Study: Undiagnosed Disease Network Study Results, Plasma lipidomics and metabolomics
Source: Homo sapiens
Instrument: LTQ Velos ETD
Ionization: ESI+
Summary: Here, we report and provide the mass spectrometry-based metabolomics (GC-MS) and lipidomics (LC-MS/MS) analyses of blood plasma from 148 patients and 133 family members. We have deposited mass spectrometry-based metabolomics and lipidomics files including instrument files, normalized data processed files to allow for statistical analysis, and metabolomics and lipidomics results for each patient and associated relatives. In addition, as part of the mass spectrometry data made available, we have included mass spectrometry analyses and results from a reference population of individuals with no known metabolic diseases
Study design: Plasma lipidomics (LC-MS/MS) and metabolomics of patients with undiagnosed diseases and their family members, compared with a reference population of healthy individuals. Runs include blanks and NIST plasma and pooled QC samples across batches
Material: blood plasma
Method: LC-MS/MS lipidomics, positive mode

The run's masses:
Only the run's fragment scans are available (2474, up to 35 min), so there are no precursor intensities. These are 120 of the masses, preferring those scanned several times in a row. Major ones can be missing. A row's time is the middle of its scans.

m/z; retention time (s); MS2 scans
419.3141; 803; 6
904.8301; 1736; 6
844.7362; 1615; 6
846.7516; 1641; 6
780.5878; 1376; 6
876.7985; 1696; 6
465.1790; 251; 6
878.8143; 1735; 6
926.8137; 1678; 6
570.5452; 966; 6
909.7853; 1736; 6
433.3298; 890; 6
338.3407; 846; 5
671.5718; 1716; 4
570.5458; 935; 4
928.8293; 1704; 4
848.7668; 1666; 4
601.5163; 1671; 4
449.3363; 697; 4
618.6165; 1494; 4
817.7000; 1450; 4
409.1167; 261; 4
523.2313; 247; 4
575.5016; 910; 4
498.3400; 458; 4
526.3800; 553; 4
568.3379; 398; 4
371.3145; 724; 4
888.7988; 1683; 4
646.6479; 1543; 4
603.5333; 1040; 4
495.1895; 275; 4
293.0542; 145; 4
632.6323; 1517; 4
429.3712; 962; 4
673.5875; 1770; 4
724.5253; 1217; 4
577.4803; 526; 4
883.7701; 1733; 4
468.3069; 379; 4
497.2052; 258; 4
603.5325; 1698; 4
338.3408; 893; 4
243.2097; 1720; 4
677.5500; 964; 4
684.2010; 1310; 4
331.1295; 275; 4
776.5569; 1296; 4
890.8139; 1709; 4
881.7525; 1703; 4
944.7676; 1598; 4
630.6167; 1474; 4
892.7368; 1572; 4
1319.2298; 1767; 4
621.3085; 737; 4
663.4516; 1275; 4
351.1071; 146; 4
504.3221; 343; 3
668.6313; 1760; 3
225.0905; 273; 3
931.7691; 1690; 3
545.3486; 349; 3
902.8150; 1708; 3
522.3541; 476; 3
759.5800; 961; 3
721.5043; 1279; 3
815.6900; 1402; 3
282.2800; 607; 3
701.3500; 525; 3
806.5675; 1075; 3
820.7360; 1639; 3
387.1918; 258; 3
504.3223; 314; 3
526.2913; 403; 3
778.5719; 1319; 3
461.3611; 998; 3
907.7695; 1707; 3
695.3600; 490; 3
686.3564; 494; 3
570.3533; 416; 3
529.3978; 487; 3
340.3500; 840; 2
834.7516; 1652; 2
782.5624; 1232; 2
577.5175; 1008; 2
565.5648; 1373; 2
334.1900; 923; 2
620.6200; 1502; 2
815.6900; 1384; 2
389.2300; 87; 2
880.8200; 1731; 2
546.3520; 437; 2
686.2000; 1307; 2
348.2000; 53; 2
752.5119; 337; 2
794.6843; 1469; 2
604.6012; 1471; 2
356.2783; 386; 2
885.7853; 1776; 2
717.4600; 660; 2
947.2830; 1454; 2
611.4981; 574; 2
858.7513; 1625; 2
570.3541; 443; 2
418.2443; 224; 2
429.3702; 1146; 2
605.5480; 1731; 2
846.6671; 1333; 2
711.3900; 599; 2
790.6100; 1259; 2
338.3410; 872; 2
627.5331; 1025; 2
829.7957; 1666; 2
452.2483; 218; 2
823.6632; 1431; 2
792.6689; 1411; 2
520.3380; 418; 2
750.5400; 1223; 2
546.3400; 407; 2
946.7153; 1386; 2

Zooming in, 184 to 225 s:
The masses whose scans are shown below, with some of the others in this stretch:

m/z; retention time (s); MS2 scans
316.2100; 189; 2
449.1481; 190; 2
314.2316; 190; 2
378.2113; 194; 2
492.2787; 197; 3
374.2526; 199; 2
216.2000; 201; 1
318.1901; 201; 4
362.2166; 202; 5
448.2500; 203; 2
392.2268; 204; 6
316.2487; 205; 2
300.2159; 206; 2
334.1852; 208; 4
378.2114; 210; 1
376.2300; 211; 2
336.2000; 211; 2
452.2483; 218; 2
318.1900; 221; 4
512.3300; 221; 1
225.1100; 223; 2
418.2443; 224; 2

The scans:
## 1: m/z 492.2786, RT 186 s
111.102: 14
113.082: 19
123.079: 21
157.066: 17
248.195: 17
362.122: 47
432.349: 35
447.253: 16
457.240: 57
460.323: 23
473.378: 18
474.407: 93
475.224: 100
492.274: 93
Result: The ion is C23H42NO10+. This scan alone may not settle the call.

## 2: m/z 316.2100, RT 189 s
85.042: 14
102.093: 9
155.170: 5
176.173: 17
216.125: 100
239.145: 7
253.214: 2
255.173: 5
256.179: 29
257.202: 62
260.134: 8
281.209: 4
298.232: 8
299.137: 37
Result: Best ion formula, uncertain: C16H30NO5+. This scan alone may not settle the call.

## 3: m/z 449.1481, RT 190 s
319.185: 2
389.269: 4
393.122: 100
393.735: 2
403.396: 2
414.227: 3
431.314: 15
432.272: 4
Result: Candidate ion formulas, none certain: C28H21N2O4+ 0.13.

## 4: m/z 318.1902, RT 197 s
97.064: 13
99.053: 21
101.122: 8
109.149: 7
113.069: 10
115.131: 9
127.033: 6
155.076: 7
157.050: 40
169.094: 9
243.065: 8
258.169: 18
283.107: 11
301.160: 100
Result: The ion is C15H28NO6+. This scan alone may not settle the call.

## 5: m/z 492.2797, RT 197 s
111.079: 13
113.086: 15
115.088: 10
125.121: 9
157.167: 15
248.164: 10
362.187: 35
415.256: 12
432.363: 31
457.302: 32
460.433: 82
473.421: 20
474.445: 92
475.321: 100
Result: The ion is C23H42NO10+. This scan alone may not settle the call. Some main peaks are unassigned, so the spectrum may be mixed.

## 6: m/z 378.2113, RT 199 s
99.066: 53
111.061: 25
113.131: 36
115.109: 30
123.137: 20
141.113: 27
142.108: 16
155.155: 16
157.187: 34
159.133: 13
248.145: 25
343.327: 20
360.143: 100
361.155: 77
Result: Best ion formula, uncertain: C17H32NO8+. This scan alone may not settle the call. Some main peaks are unassigned, so the spectrum may be mixed.

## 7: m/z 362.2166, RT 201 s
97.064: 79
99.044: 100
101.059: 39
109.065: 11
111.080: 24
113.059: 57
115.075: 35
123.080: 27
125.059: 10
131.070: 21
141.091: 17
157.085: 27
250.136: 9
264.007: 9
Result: C17H32NO7+; most likely C17H28O7 as [M+NH4]+. No structure assigned. Confidence 0.79.
Peak formulas, by exact mass: m/z 97.064 C6H9O+; m/z 99.044 C5H7O2+; m/z 101.059 C5H9O2+; m/z 109.065 C7H9O+; m/z 111.080 C7H11O+; m/z 113.059 C6H9O2+; m/z 115.075 C6H11O2+; m/z 123.080 C8H11O+; m/z 125.059 C7H9O2+; m/z 131.070 C6H11O3+; m/z 141.091 C8H13O2+; m/z 157.085 C8H13O3+

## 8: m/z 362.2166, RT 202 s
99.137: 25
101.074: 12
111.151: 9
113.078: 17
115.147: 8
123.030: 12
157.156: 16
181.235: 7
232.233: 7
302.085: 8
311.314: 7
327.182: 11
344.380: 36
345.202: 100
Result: The ion is C17H32NO7+. This scan alone may not settle the call. Some main peaks are unassigned, so the spectrum may be mixed.

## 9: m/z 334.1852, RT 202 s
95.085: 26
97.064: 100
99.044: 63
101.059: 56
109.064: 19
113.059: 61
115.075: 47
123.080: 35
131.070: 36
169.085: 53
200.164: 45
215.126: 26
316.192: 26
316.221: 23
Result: The ion is C15H28NO7+. This scan alone may not settle the call. Confidence 0.95.
Peak formulas, by exact mass: m/z 95.085 C7H11+; m/z 97.064 C6H9O+; m/z 99.044 C5H7O2+; m/z 101.059 C5H9O2+; m/z 109.064 C7H9O+; m/z 113.059 C6H9O2+; m/z 115.075 C6H11O2+; m/z 123.080 C8H11O+; m/z 131.070 C6H11O3+; m/z 169.085 C9H13O3+ loss of C6H15NO4; m/z 200.164 C11H22NO2+ loss of C4H6O5; m/z 215.126 C11H19O4+ loss of C4H9NO3

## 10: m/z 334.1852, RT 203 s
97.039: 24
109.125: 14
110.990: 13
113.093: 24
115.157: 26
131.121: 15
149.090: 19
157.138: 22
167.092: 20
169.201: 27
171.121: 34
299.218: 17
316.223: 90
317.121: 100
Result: The ion is C15H28NO7+. This scan alone may not settle the call. Some main peaks are unassigned, so the spectrum may be mixed.

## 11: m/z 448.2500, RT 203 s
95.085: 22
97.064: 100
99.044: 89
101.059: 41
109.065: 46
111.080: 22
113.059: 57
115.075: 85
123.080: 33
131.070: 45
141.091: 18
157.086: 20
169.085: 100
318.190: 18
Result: Best ion formula, uncertain: C21H38NO9+. Confidence 0.59.
Peak formulas, by exact mass: m/z 95.085 C7H11+; m/z 97.064 C6H9O+; m/z 99.044 C5H7O2+; m/z 101.059 C5H9O2+; m/z 109.065 C7H9O+; m/z 111.080 C7H11O+; m/z 113.059 C6H9O2+; m/z 115.075 C6H11O2+; m/z 123.080 C8H11O+; m/z 131.070 C6H11O3+; m/z 141.091 C8H13O2+; m/z 157.086 C8H13O3+; m/z 169.085 C9H13O3+; m/z 318.190 C15H28NO6+ loss of C6H10O3

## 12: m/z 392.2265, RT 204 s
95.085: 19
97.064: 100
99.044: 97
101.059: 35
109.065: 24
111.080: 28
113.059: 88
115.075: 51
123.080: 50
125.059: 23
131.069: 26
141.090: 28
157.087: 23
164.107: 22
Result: Best ion formula, uncertain: C18H34NO8+. Confidence 0.64.
Peak formulas, by exact mass: m/z 95.085 C7H11+; m/z 97.064 C6H9O+; m/z 99.044 C5H7O2+; m/z 101.059 C5H9O2+; m/z 109.065 C7H9O+; m/z 111.080 C7H11O+; m/z 113.059 C6H9O2+; m/z 115.075 C6H11O2+; m/z 123.080 C8H11O+; m/z 125.059 C7H9O2+; m/z 131.069 C6H11O3+; m/z 141.090 C8H13O2+; m/z 164.107 C10H14NO+

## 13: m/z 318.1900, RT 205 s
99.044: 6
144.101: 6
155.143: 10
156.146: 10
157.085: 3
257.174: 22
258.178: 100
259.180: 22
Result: The ion is C15H28NO6+. This scan alone may not settle the call.

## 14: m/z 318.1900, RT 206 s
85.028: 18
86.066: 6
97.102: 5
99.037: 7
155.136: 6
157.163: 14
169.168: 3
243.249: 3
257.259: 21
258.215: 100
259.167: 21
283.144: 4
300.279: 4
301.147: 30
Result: The ion is C15H28NO6+. This scan alone may not settle the call.

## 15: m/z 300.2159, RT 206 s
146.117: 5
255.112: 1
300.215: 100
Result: Best ion formula, uncertain: C16H30NO4+. Confidence 0.73.
Peak formulas, by exact mass: m/z 146.117 C7H16NO2+ loss of C9H14O2; m/z 300.215 precursor

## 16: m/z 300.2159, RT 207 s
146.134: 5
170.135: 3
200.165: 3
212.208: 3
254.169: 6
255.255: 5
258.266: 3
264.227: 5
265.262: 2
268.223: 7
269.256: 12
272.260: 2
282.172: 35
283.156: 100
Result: Best ion formula, uncertain: C16H30NO4+. This scan alone may not settle the call.

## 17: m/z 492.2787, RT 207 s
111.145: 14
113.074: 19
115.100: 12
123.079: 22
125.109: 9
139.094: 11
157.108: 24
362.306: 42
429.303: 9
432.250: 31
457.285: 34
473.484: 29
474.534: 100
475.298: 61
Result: The ion is C23H42NO10+. This scan alone may not settle the call.

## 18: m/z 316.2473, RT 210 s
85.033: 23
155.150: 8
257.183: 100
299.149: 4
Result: The ion is C17H34NO4+. This scan alone may not settle the call. Some main peaks are unassigned, so the spectrum may be mixed.

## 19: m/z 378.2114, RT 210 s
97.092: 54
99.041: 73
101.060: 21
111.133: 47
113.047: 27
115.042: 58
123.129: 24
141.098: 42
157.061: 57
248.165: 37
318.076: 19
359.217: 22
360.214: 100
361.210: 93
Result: Low-mass fragments fit 101.060 C5H9O2+.

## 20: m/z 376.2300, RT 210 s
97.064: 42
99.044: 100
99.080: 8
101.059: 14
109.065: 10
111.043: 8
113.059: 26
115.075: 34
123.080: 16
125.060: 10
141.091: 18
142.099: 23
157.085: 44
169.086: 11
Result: Candidate ion formulas, none certain: C16H35NNaO7+ 0.77. Top candidate: [M+Na]+ of C16H35NO7. Under C16H35NNaO7+: assigned ions: 169.086 C9H13O3+, 157.085 C8H13O3+, 141.091 C8H13O2+, 125.060 C7H9O2+, 123.080 C8H11O+, 115.075 C6H11O2+, 113.059 C6H9O2+, 111.043 C6H7O2+, 109.065 C7H9O+, 101.059 C5H9O2+, 99.080 C6H11O+, 99.044 C5H7O2+, 97.064 C6H9O+.

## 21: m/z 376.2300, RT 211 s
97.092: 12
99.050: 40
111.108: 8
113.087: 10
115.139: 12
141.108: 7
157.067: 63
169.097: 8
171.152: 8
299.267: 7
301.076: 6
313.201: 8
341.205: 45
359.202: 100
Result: Best ion formula, uncertain: C18H34NO7+. This scan alone may not settle the call.

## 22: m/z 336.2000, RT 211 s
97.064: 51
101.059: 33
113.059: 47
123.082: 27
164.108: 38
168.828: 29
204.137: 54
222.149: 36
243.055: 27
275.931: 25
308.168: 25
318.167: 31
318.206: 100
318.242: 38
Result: Best ion formula, uncertain: C15H30NO7+. This scan alone may not settle the call.

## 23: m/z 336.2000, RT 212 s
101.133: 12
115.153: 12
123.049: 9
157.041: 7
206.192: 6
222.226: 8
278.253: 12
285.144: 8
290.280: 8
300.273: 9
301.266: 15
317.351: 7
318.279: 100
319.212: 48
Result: Best ion formula, uncertain: C15H30NO7+. This scan alone may not settle the call. Some main peaks are unassigned, so the spectrum may be mixed.

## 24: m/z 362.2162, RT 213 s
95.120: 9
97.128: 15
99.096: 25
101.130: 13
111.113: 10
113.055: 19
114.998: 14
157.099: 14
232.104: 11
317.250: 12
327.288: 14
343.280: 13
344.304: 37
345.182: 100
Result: The ion is C17H32NO7+. This scan alone may not settle the call. Some main peaks are unassigned, so the spectrum may be mixed.

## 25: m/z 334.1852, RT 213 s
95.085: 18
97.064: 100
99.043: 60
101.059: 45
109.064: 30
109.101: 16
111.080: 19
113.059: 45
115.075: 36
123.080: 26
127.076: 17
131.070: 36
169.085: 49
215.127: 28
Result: C15H28NO7+; most likely C15H24O7 as [M+NH4]+. No structure assigned. This scan alone may not settle the call. Confidence 0.75.
Peak formulas, by exact mass: m/z 95.085 C7H11+; m/z 97.064 C6H9O+; m/z 99.043 C5H7O2+; m/z 101.059 C5H9O2+; m/z 109.064 C7H9O+; m/z 109.101 C8H13+; m/z 111.080 C7H11O+; m/z 113.059 C6H9O2+; m/z 115.075 C6H11O2+; m/z 123.080 C8H11O+; m/z 127.076 C7H11O2+; m/z 131.070 C6H11O3+; m/z 169.085 C9H13O3+ loss of C6H15NO4; m/z 215.127 C11H19O4+ loss of C4H9NO3

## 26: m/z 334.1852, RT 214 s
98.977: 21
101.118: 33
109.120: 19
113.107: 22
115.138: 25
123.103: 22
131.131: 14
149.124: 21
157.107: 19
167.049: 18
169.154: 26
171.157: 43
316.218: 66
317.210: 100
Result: The ion is C15H28NO7+. This scan alone may not settle the call. Some main peaks are unassigned, so the spectrum may be mixed.

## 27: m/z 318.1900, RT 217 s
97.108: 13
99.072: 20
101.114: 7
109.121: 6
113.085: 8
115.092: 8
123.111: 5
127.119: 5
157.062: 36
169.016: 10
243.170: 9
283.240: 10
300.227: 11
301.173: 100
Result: The ion is C15H28NO6+. This scan alone may not settle the call. Some main peaks are unassigned, so the spectrum may be mixed.

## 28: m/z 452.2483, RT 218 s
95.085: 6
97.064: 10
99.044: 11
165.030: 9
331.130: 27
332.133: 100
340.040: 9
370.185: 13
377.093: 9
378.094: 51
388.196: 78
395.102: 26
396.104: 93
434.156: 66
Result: Low-mass fragments fit 99.044 C5H7O2+, 97.064 C6H9O+, 95.085 C7H11+.

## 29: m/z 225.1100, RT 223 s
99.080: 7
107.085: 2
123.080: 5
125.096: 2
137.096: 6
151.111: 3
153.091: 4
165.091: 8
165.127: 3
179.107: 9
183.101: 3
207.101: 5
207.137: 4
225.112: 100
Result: Low-mass fragments fit 165.127 C11H17O+, 165.091 C10H13O2+, 153.091 C9H13O2+, 151.111 C10H15O+, 137.096 C9H13O+, 125.096 C8H13O+, 123.080 C8H11O+, 107.085 C8H11+, 99.080 C6H11O+.

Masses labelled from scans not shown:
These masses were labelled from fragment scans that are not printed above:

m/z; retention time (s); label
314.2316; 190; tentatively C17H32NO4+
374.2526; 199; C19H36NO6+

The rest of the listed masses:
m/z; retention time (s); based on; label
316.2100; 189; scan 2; tentatively C16H30NO5+
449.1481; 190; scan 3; unknown
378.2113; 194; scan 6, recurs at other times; tentatively C17H32NO8+ (the spectrum may be mixed) (perhaps background, or a peak's tail)
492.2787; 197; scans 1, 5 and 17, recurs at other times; probably C23H42NO10+ (perhaps background, or a peak's tail)
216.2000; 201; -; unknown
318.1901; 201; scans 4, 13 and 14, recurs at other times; probably C15H28NO6+ (perhaps background, or a peak's tail)
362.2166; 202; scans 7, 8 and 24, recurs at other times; probably C17H28O7 [M+NH4]+ (perhaps background, or a peak's tail)
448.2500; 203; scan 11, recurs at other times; tentatively C21H38NO9+ (perhaps background, or a peak's tail)
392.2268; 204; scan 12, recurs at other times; tentatively C18H34NO8+ (perhaps background, or a peak's tail)
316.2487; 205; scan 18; probably C17H34NO4+ (the spectrum may be mixed)
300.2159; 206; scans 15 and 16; tentatively C16H30NO4+
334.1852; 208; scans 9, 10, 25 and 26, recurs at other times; probably C15H24O7 [M+NH4]+ (perhaps background, or a peak's tail)
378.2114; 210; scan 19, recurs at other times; unknown (perhaps background, or a peak's tail)
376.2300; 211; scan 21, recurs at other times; tentatively C18H34NO7+ (perhaps background, or a peak's tail)
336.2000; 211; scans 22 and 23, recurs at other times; tentatively C15H30NO7+ (perhaps background, or a peak's tail)
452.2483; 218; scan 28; unknown
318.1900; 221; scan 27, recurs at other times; probably C15H28NO6+ (the spectrum may be mixed) (perhaps background, or a peak's tail)
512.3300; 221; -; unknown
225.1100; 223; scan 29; unknown
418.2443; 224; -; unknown